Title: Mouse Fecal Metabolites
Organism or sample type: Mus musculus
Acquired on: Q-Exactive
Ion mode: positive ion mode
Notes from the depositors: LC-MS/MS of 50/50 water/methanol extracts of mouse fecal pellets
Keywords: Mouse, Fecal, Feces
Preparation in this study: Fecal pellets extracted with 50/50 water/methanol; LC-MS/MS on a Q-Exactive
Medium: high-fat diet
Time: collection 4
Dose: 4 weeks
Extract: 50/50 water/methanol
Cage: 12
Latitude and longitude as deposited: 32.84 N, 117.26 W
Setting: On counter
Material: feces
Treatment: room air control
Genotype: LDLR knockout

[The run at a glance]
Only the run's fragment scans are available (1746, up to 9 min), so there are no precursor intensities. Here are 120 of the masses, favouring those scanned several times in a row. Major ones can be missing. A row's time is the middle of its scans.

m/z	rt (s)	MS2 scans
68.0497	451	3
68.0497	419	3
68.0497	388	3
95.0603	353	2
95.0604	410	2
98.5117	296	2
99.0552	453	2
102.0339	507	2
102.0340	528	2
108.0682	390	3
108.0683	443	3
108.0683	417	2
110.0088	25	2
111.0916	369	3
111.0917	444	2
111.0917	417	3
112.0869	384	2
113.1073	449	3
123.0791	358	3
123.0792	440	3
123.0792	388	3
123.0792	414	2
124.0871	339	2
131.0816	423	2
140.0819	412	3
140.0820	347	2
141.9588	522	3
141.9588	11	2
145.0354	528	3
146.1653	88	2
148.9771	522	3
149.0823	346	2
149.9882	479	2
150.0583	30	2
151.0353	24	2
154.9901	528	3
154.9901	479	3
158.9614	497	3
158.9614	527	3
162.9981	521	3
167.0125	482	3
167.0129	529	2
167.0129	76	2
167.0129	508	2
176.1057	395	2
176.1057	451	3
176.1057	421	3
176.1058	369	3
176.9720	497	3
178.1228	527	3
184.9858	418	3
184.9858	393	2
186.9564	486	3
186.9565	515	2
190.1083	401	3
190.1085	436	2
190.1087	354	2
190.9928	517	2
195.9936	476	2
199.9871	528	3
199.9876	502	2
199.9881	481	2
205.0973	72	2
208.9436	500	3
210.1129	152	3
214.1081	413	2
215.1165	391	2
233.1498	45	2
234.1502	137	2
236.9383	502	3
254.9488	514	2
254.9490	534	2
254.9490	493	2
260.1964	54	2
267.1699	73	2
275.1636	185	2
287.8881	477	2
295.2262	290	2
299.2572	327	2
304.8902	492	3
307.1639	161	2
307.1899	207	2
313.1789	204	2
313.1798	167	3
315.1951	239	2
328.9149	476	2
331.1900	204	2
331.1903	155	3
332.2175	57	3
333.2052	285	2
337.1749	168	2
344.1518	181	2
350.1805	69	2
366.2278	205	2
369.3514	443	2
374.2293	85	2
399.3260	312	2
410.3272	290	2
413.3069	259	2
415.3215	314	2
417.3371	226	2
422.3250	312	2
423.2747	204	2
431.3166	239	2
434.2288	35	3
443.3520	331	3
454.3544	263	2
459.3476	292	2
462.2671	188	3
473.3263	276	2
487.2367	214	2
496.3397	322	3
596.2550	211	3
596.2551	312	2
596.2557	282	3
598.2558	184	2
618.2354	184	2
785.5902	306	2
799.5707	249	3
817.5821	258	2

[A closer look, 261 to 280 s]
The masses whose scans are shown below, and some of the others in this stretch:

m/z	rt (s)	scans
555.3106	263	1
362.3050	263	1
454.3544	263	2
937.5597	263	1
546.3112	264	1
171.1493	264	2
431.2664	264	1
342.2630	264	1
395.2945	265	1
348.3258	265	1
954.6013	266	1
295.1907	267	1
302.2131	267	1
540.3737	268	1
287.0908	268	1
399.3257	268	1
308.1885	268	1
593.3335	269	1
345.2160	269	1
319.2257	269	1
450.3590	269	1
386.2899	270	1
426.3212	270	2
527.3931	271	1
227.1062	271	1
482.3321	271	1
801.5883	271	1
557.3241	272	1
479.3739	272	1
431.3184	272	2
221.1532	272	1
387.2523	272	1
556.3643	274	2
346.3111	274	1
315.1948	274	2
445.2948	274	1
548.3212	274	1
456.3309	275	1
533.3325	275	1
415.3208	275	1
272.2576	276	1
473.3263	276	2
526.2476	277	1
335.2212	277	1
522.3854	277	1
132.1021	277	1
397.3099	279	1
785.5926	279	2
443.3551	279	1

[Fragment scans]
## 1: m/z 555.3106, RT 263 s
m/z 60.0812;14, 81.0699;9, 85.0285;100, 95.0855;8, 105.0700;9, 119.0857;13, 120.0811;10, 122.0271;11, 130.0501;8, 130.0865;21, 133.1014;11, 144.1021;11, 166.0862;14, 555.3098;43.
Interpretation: Fragments with one fitting formula: 133.1014 C10H13+, 130.0501 C5H8NO3+, 120.0811 C8H10N+, 119.0857 C9H11+, 105.0700 C8H9+, 95.0855 C7H11+, 85.0285 C4H5O2+, 81.0699 C6H9+, 60.0812 C3H10N+. Possible markers: 85.0285 (the acylcarnitine marker).

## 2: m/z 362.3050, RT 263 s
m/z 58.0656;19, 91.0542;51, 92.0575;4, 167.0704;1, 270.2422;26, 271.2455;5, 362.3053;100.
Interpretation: [M]+ of C23H40NO2; probably C[N+](C)(CCCCCCCCCCCCCC(=O)O)Cc1ccccc1 or a near isomer. Estimated probability 0.77. Likely class: Benzene and substituted derivatives.
Peak formulas, by exact mass: 58.0656 C3H8N+; 91.0542 C7H7+; 270.2422 C16H32NO2+; 362.3053 C23H40NO2+ (precursor)

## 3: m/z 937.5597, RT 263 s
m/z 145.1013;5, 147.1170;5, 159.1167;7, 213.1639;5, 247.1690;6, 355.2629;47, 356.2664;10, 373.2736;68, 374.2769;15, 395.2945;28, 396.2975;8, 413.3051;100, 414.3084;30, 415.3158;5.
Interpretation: Fragments with one fitting formula: 159.1167 C12H15+, 145.1013 C11H13+.

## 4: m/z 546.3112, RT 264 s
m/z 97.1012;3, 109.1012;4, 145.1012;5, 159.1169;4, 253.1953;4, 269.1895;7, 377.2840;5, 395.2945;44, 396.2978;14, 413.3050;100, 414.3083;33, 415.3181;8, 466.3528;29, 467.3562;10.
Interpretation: Ion formula probably C27H48NO8S+. This scan alone may not settle the call. Estimated probability 0.74.
Peak formulas, by exact mass: 145.1012 C11H13+; 159.1169 C12H15+; 269.1895 C19H25O+; 377.2840 C24H41OS+; 395.2945 C24H43O2S+; 413.3050 C24H45O3S+; 466.3528 C27H48NO5+

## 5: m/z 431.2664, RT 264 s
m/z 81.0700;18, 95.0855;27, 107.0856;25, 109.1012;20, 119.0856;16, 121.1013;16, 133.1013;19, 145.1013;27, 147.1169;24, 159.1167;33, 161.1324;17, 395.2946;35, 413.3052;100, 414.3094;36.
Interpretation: Fragments with one fitting formula: 161.1324 C12H17+, 159.1167 C12H15+, 147.1169 C11H15+, 145.1013 C11H13+, 133.1013 C10H13+, 121.1013 C9H13+, 119.0856 C9H11+, 109.1012 C8H13+, 107.0856 C8H11+, 95.0855 C7H11+, 81.0700 C6H9+.

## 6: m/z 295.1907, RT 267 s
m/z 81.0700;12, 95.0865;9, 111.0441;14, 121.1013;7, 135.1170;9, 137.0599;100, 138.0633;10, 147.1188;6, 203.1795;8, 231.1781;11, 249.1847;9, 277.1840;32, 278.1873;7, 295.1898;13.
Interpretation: Ion C17H27O4+, likely [M+H]+ of C17H26O4; structure open. Estimated probability 0.83.
Peak formulas, by exact mass: 81.0700 C6H9+; 95.0865 C7H11+; 111.0441 C6H7O2+; 121.1013 C9H13+; 135.1170 C10H15+; 137.0599 C8H9O2+; 203.1795 C15H23+; 249.1847 C16H25O2+; 295.1898 C17H27O4+ (precursor)

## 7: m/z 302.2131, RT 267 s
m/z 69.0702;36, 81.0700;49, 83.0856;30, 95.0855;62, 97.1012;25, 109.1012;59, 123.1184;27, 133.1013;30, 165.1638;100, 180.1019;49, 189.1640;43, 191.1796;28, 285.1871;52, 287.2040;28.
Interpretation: Candidate ion formulas, none certain: C16H32NO2S+, score 0.24; C19H28NO2+, score 0.16. Losses from the precursor: NH3 to 285.1871. Fragments with one fitting formula: 165.1638 C12H21+, 133.1013 C10H13+, 109.1012 C8H13+, 97.1012 C7H13+, 95.0855 C7H11+, 83.0856 C6H11+, 81.0700 C6H9+, 69.0702 C5H9+.

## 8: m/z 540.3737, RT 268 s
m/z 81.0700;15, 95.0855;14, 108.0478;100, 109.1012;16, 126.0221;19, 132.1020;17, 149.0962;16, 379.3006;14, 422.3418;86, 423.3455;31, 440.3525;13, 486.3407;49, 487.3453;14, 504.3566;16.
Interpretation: Ion formula probably C30H54NO5S+. Estimated probability 0.50.
Peak formulas, by exact mass: 81.0700 C6H9+; 95.0855 C7H11+; 108.0478 C3H10NOS+; 109.1012 C8H13+; 126.0221 C2H8NO3S+; 132.1020 C6H14NO2+; 149.0962 C10H13O+; 486.3407 C30H48NO2S+

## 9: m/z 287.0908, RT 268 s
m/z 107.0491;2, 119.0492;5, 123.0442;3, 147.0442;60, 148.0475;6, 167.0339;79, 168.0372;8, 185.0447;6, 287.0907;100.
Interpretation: Neutral formula C16H14O5 ([M+H]+); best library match Sakuranetin, SMILES COc1cc(O)c2c(c1)OC(c1ccc(O)cc1)CC2=O.
Peak formulas, by exact mass: 107.0491 C7H7O+; 119.0492 C8H7O+; 123.0442 C7H7O2+; 147.0442 C9H7O2+; 167.0339 C8H7O4+; 287.0907 C16H15O5+ (precursor)

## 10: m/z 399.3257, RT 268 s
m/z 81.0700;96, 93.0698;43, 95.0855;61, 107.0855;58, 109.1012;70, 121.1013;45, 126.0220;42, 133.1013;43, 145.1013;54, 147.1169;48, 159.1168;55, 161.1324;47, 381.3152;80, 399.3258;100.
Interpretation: Ion formula probably C27H43O2+. Estimated probability 0.80.
Peak formulas, by exact mass: 81.0700 C6H9+; 93.0698 C7H9+; 95.0855 C7H11+; 107.0855 C8H11+; 109.1012 C8H13+; 121.1013 C9H13+; 133.1013 C10H13+; 145.1013 C11H13+; 147.1169 C11H15+; 159.1168 C12H15+; 161.1324 C12H17+; 381.3152 C27H41O+; 399.3258 C27H43O2+ (precursor)

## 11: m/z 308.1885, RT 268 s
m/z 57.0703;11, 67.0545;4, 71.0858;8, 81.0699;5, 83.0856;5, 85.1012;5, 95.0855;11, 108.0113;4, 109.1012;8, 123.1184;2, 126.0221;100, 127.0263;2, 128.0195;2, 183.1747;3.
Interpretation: Ion C14H30NO4S+, likely [M+H]+ of C14H29NO4S; structure open. Estimated probability 0.99.
Possible structures for C14H29NO4S [M+H]+ (probability): Tau-C12:0, CCCCCCCCCCCC(=O)NCCS(=O)(=O)O (0.20); not listed (0.80)
Peak formulas, by exact mass: 57.0703 C4H9+; 71.0858 C5H11+; 81.0699 C6H9+; 83.0856 C6H11+; 85.1012 C6H13+; 95.0855 C7H11+; 109.1012 C8H13+; 126.0221 C2H8NO3S+

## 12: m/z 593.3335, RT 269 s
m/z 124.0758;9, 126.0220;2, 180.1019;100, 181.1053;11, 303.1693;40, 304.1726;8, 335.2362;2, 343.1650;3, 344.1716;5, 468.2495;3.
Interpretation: Tentatively Urobilinogen, CCC1=C(C)C(Cc2[nH]c(Cc3[nH]c(CC4NC(=O)C(C)=C4CC)c(C)c3CCC(=O)O)c(CCC(=O)O)c2C)NC1=O (C33H44N4O6, [M+H]+). Estimated probability 0.65.
Possible structures for C33H44N4O6 [M+H]+ (probability): Urobilinogen, CCC1=C(C)C(Cc2[nH]c(Cc3[nH]c(CC4NC(=O)C(C)=C4CC)c(C)c3CCC(=O)O)c(CCC(=O)O)c2C)NC1=O (0.65); CCC1=C(C)C(Cc2[nH]c(Cc3[nH]c(CC4NC(=O)C(CC)=C4C)c(C)c3CCC(=O)O)c(CCC(=O)O)c2C)NC1=O (0.06); not listed (0.29)
Peak formulas, by exact mass: 124.0758 C7H10NO+; 180.1019 C10H14NO2+; 303.1693 C17H23N2O3+

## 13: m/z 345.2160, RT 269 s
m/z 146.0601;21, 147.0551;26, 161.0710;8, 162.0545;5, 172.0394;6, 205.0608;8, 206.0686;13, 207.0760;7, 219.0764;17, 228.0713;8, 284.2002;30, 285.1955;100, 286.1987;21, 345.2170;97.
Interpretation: Ion C20H29N2O3+, likely [M+H]+ of C20H28N2O3; structure open. Estimated probability 0.85.
Peak formulas, by exact mass: 146.0601 C9H8NO+; 147.0551 C8H7N2O+; 161.0710 C9H9N2O+; 162.0545 C9H8NO2+; 172.0394 C10H6NO2+; 205.0608 C10H9N2O3+; 207.0760 C10H11N2O3+; 219.0764 C11H11N2O3+; 284.2002 C19H26NO+; 285.1955 C18H25N2O+; 345.2170 C20H29N2O3+ (precursor)

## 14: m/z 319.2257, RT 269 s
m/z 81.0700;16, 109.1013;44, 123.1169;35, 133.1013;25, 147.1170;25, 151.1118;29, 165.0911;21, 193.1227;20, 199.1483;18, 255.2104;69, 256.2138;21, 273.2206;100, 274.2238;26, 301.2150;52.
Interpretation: The ion is C20H31O3+. Estimated probability 1.00. Likely class: Prenol lipids.
Peak formulas, by exact mass: 81.0700 C6H9+; 109.1013 C8H13+; 123.1169 C9H15+; 133.1013 C10H13+; 147.1170 C11H15+; 151.1118 C10H15O+; 165.0911 C10H13O2+; 193.1227 C12H17O2+; 199.1483 C15H19+; 255.2104 C19H27+; 273.2206 C19H29O+; 301.2150 C20H29O2+

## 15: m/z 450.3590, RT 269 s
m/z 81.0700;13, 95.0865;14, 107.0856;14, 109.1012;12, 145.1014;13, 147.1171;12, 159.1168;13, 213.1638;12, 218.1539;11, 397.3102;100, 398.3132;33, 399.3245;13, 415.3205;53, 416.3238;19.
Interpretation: Ion C27H48NO4+, likely [M+NH4]+ of C27H44O4; structure open. Estimated probability 0.89.
Possible structures for C27H44O4 [M+NH4]+ (probability): 3beta,7alpha-Dihydroxy-5-cholestenoate, CC(CCCC(C)C1CCC2C3C(O)C=C4CC(O)CCC4(C)C3CCC12C)C(=O)O (0.17); CC(CCCC(C)C1CCC2C3=CCC4CC(O)CCC4(C)C3CC(O)C21C)C(=O)O (in silico) (0.03); not listed (0.80)
Peak formulas, by exact mass: 81.0700 C6H9+; 95.0865 C7H11+; 107.0856 C8H11+; 109.1012 C8H13+; 145.1014 C11H13+; 147.1171 C11H15+; 159.1168 C12H15+; 213.1638 C16H21+; 218.1539 C14H20NO+; 397.3102 C27H41O2+; 415.3205 C27H43O3+

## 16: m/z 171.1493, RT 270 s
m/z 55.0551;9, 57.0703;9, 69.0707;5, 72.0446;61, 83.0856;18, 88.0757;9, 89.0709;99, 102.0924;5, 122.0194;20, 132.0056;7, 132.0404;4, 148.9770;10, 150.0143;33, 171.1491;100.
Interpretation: Tentatively 3-Cyclohexyl-1,1-dimethylurea, CN(C)C(=O)NC1CCCCC1 (C9H18N2O, [M+H]+). Estimated probability 0.62.
Possible structures for C9H18N2O [M+H]+ (probability): 3-Cyclohexyl-1,1-dimethylurea, CN(C)C(=O)NC1CCCCC1 (0.62); not listed (0.38)
Peak formulas, by exact mass: 55.0551 C4H7+; 57.0703 C4H9+; 69.0707 C5H9+; 72.0446 C3H6NO+; 83.0856 C6H11+; 88.0757 C4H10NO+; 89.0709 C3H9N2O+; 102.0924 C5H12NO+; 171.1491 C9H19N2O+ (precursor)

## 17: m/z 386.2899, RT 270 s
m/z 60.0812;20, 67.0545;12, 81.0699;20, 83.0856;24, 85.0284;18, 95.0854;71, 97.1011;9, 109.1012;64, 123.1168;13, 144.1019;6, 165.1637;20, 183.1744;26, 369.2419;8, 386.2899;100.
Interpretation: Ion C21H40NO5+, likely [M+H]+ of C21H39NO5; structure open. Estimated probability 0.83.
Peak formulas, by exact mass: 60.0812 C3H10N+; 67.0545 C5H7+; 81.0699 C6H9+; 83.0856 C6H11+; 85.0284 C4H5O2+; 95.0854 C7H11+; 97.1011 C7H13+; 109.1012 C8H13+; 123.1168 C9H15+; 144.1019 C7H14NO2+; 165.1637 C12H21+; 183.1744 C12H23O+; 386.2899 C21H40NO5+ (precursor)

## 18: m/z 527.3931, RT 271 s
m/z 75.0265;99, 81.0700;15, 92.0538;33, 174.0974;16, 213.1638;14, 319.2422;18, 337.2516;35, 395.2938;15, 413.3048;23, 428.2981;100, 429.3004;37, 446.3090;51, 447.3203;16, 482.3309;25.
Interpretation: Fragments with one fitting formula: 81.0700 C6H9+.

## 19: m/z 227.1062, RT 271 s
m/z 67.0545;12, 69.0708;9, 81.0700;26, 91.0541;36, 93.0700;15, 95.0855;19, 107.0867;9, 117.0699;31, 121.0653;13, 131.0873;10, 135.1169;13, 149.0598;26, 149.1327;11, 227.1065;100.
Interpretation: The ion is C15H15O2+. Estimated probability 1.00.
Possible structures for C15H14O2 [M+H]+ (probability): Pinosylvin methyl ether, COc1cc(O)cc(C=Cc2ccccc2)c1 (0.31); 3-methoxy-4-(2-phenylethenyl)phenol, COc1cc(O)ccc1C=Cc1ccccc1 (0.03); 3-methoxy-2-[(E)-2-phenylethenyl]phenol, COc1cccc(O)c1C=Cc1ccccc1 (0.03); not listed (0.63)
Peak formulas, by exact mass: 67.0545 C5H7+; 69.0708 C5H9+; 81.0700 C6H9+; 91.0541 C7H7+; 93.0700 C7H9+; 95.0855 C7H11+; 107.0867 C8H11+; 117.0699 C9H9+; 121.0653 C8H9O+; 149.0598 C9H9O2+; 227.1065 C15H15O2+ (precursor)

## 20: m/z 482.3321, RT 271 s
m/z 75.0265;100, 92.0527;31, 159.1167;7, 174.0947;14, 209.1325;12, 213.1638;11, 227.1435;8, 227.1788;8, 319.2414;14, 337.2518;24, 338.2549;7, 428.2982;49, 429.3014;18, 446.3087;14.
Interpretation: The ion is C27H48NO4S+. Estimated probability 1.00.
Peak formulas, by exact mass: 75.0265 C3H7S+; 92.0527 C3H10NS+; 159.1167 C12H15+; 174.0947 C8H16NOS+; 209.1325 C16H17+; 213.1638 C16H21+; 227.1435 C16H19O+; 227.1788 C17H23+; 319.2414 C24H31+; 337.2518 C24H33O+; 428.2982 C27H42NOS+; 446.3087 C27H44NO2S+

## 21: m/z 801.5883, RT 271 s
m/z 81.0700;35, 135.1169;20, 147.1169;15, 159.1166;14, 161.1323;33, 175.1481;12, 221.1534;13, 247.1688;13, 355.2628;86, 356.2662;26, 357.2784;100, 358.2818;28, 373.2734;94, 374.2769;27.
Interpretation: Fragments with one fitting formula: 161.1323 C12H17+, 159.1166 C12H15+, 147.1169 C11H15+, 135.1169 C10H15+, 81.0700 C6H9+.

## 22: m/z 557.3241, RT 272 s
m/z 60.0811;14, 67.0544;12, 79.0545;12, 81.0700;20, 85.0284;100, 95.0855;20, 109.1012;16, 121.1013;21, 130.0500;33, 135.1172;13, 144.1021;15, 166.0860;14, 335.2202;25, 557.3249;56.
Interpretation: Fragments with one fitting formula: 135.1172 C10H15+, 130.0500 C5H8NO3+, 121.1013 C9H13+, 109.1012 C8H13+, 95.0855 C7H11+, 85.0284 C4H5O2+, 81.0700 C6H9+, 79.0545 C6H7+, 67.0544 C5H7+, 60.0811 C3H10N+. Possible markers: 85.0284 (the acylcarnitine marker).

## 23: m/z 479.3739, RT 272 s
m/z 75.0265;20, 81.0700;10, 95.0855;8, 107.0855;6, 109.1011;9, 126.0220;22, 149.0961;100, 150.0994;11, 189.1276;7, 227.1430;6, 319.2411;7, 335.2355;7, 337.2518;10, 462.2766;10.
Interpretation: Ion formula probably C29H51O5+. The call may need more than this one scan. Estimated probability 0.63.
Possible structures for C29H50O5 [M+H]+ (probability): Cc1c(C)c2c(c(C)c1O)CCC(C)(CCCC(C)CCCC(C)(O)CCC(O)C(C)(C)O)O2 (0.16); CCC(O)C(O)CCC(C)(O)CCCC(C)CCCC1(C)CCc2c(C)c(O)c(C)c(C)c2O1 (0.04); Cc1c(C)c2c(c(C)c1O)CCC(C)(CCCC(CO)CCCC(CO)CCCC(C)CO)O2 (0.03); not listed (0.77)
Peak formulas, by exact mass: 81.0700 C6H9+; 95.0855 C7H11+; 107.0855 C8H11+; 109.1011 C8H13+; 149.0961 C10H13O+; 189.1276 C13H17O+; 227.1430 C16H19O+

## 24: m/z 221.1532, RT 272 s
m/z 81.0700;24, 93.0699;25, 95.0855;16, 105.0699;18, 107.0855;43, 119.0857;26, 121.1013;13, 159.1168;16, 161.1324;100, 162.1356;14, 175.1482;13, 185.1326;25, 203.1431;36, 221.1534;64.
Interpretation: The ion is C14H21O2+. Estimated probability 1.00.
Peak formulas, by exact mass: 81.0700 C6H9+; 93.0699 C7H9+; 95.0855 C7H11+; 105.0699 C8H9+; 107.0855 C8H11+; 119.0857 C9H11+; 121.1013 C9H13+; 159.1168 C12H15+; 161.1324 C12H17+; 175.1482 C13H19+; 185.1326 C14H17+; 203.1431 C14H19O+; 221.1534 C14H21O2+ (precursor)

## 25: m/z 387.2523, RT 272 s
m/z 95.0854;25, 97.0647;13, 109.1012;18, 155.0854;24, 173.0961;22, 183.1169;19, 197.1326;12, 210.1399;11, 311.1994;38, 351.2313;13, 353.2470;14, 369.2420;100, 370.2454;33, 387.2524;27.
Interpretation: The ion is C24H35O4+. Estimated probability 1.00.
Possible structures (probability): 12alpha-hydroxy-3-oxochola-4,6-dien-24-oate, CC(CCC(=O)O)C1CCC2C3C=CC4=CC(=O)CCC4(C)C3CC(O)C12C as [M+H]+ (0.30); 7alpha,12alpha-dihydroxy-3-oxochol-4-en-24-oate, CC(CCC(=O)O)C1CCC2C3C(O)CC4=CC(=O)CCC4(C)C3CC(O)C12C as [M+H-H2O]+ (0.05); not listed (0.65)
Peak formulas, by exact mass: 95.0854 C7H11+; 97.0647 C6H9O+; 109.1012 C8H13+; 155.0854 C12H11+; 173.0961 C12H13O+; 183.1169 C14H15+; 197.1326 C15H17+; 311.1994 C21H27O2+; 351.2313 C24H31O2+; 369.2420 C24H33O3+; 387.2524 C24H35O4+ (precursor)

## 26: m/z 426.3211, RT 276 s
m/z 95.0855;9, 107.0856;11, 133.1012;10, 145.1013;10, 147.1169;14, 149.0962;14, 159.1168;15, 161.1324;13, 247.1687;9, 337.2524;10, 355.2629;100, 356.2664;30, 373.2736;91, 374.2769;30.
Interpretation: [M+NH4]+ of C24H40O5: cholic acid, CC(CCC(=O)O)C1CCC2C3C(O)CC4CC(O)CCC4(C)C3CC(O)C12C, or an isomer much like it. Estimated probability 0.98. Likely class: Steroids and steroid derivatives.
Possible structures for C24H40O5 [M+NH4]+ (probability): cholic acid, CC(CCC(=O)O)C1CCC2C3C(O)CC4CC(O)CCC4(C)C3CC(O)C12C (0.45); Muricholic acid, CC(CCC(=O)O)C1CCC2C3C(O)C(O)C4CC(O)CCC4(C)C3CCC12C (0.10); CC(CCC(=O)O)C1C(O)CC2C3C(O)CC4CCCCC4(C)C3CC(O)C21C (0.07); CC(CCC(=O)O)C1CC(O)C2C3CCC4CC(O)CCC4(C)C3C(O)CC12C (0.05); 1,3,12-Trihydroxycholan-24-oic acid, CC(CCC(=O)O)C1CCC2C3CCC4CC(O)CC(O)C4(C)C3CC(O)C12C (0.04); not listed (0.29)
Peak formulas, by exact mass: 95.0855 C7H11+; 107.0856 C8H11+; 133.1012 C10H13+; 145.1013 C11H13+; 147.1169 C11H15+; 149.0962 C10H13O+; 159.1168 C12H15+; 161.1324 C12H17+; 337.2524 C24H33O+; 355.2629 C24H35O2+; 373.2736 C24H37O3+

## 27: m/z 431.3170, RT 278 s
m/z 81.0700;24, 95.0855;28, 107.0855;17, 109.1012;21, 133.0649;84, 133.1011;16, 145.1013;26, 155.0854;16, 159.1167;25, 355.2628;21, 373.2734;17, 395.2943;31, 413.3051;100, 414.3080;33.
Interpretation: The ion is C27H43O4+. Estimated probability 0.99.
Peak formulas, by exact mass: 81.0700 C6H9+; 95.0855 C7H11+; 107.0855 C8H11+; 109.1012 C8H13+; 133.0649 C9H9O+; 133.1011 C10H13+; 145.1013 C11H13+; 155.0854 C12H11+; 159.1167 C12H15+; 355.2628 C24H35O2+; 373.2734 C24H37O3+; 395.2943 C27H39O2+; 413.3051 C27H41O3+

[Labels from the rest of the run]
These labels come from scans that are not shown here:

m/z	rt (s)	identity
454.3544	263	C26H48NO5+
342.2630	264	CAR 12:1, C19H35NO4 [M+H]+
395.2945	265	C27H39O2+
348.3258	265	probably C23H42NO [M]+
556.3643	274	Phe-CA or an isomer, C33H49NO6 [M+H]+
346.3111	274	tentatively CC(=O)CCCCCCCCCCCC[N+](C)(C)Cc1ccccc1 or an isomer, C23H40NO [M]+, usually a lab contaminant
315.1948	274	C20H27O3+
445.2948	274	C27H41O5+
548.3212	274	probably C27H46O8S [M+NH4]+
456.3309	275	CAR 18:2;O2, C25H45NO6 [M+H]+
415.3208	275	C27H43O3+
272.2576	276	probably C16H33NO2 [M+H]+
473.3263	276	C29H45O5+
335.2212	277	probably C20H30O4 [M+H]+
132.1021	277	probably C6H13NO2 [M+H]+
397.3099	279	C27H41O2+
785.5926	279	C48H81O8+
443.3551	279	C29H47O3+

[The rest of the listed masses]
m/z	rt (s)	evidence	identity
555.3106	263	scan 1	not assigned
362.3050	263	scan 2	likely C[N+](C)(CCCCCCCCCCCCCC(=O)O)Cc1ccccc1 or an isomer, C23H40NO2 [M]+
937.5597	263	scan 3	not assigned
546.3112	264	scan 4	tentatively C27H48NO8S+
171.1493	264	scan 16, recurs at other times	tentatively 3-Cyclohexyl-1,1-dimethylurea, C9H18N2O [M+H]+ (perhaps background, or a peak's tail)
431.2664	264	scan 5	not assigned
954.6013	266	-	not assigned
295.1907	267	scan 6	probably C17H26O4 [M+H]+
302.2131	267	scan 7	not assigned
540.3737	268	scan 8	tentatively C30H54NO5S+
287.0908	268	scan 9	putatively Sakuranetin, C16H14O5 [M+H]+
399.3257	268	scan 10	tentatively C27H43O2+
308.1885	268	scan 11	probably C14H29NO4S [M+H]+
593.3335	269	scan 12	tentatively Urobilinogen, C33H44N4O6 [M+H]+
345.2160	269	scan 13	probably C20H28N2O3 [M+H]+
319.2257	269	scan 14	C20H31O3+
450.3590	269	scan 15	probably C27H44O4 [M+NH4]+
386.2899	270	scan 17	probably C21H39NO5 [M+H]+
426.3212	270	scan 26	cholic acid or an isomer, C24H40O5 [M+NH4]+
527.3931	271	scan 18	not assigned
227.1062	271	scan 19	C15H15O2+
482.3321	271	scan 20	C27H48NO4S+
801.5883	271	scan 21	not assigned
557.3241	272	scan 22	not assigned
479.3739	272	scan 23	tentatively C29H51O5+
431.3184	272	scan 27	C27H43O4+
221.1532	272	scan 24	C14H21O2+
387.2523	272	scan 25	C24H35O4+
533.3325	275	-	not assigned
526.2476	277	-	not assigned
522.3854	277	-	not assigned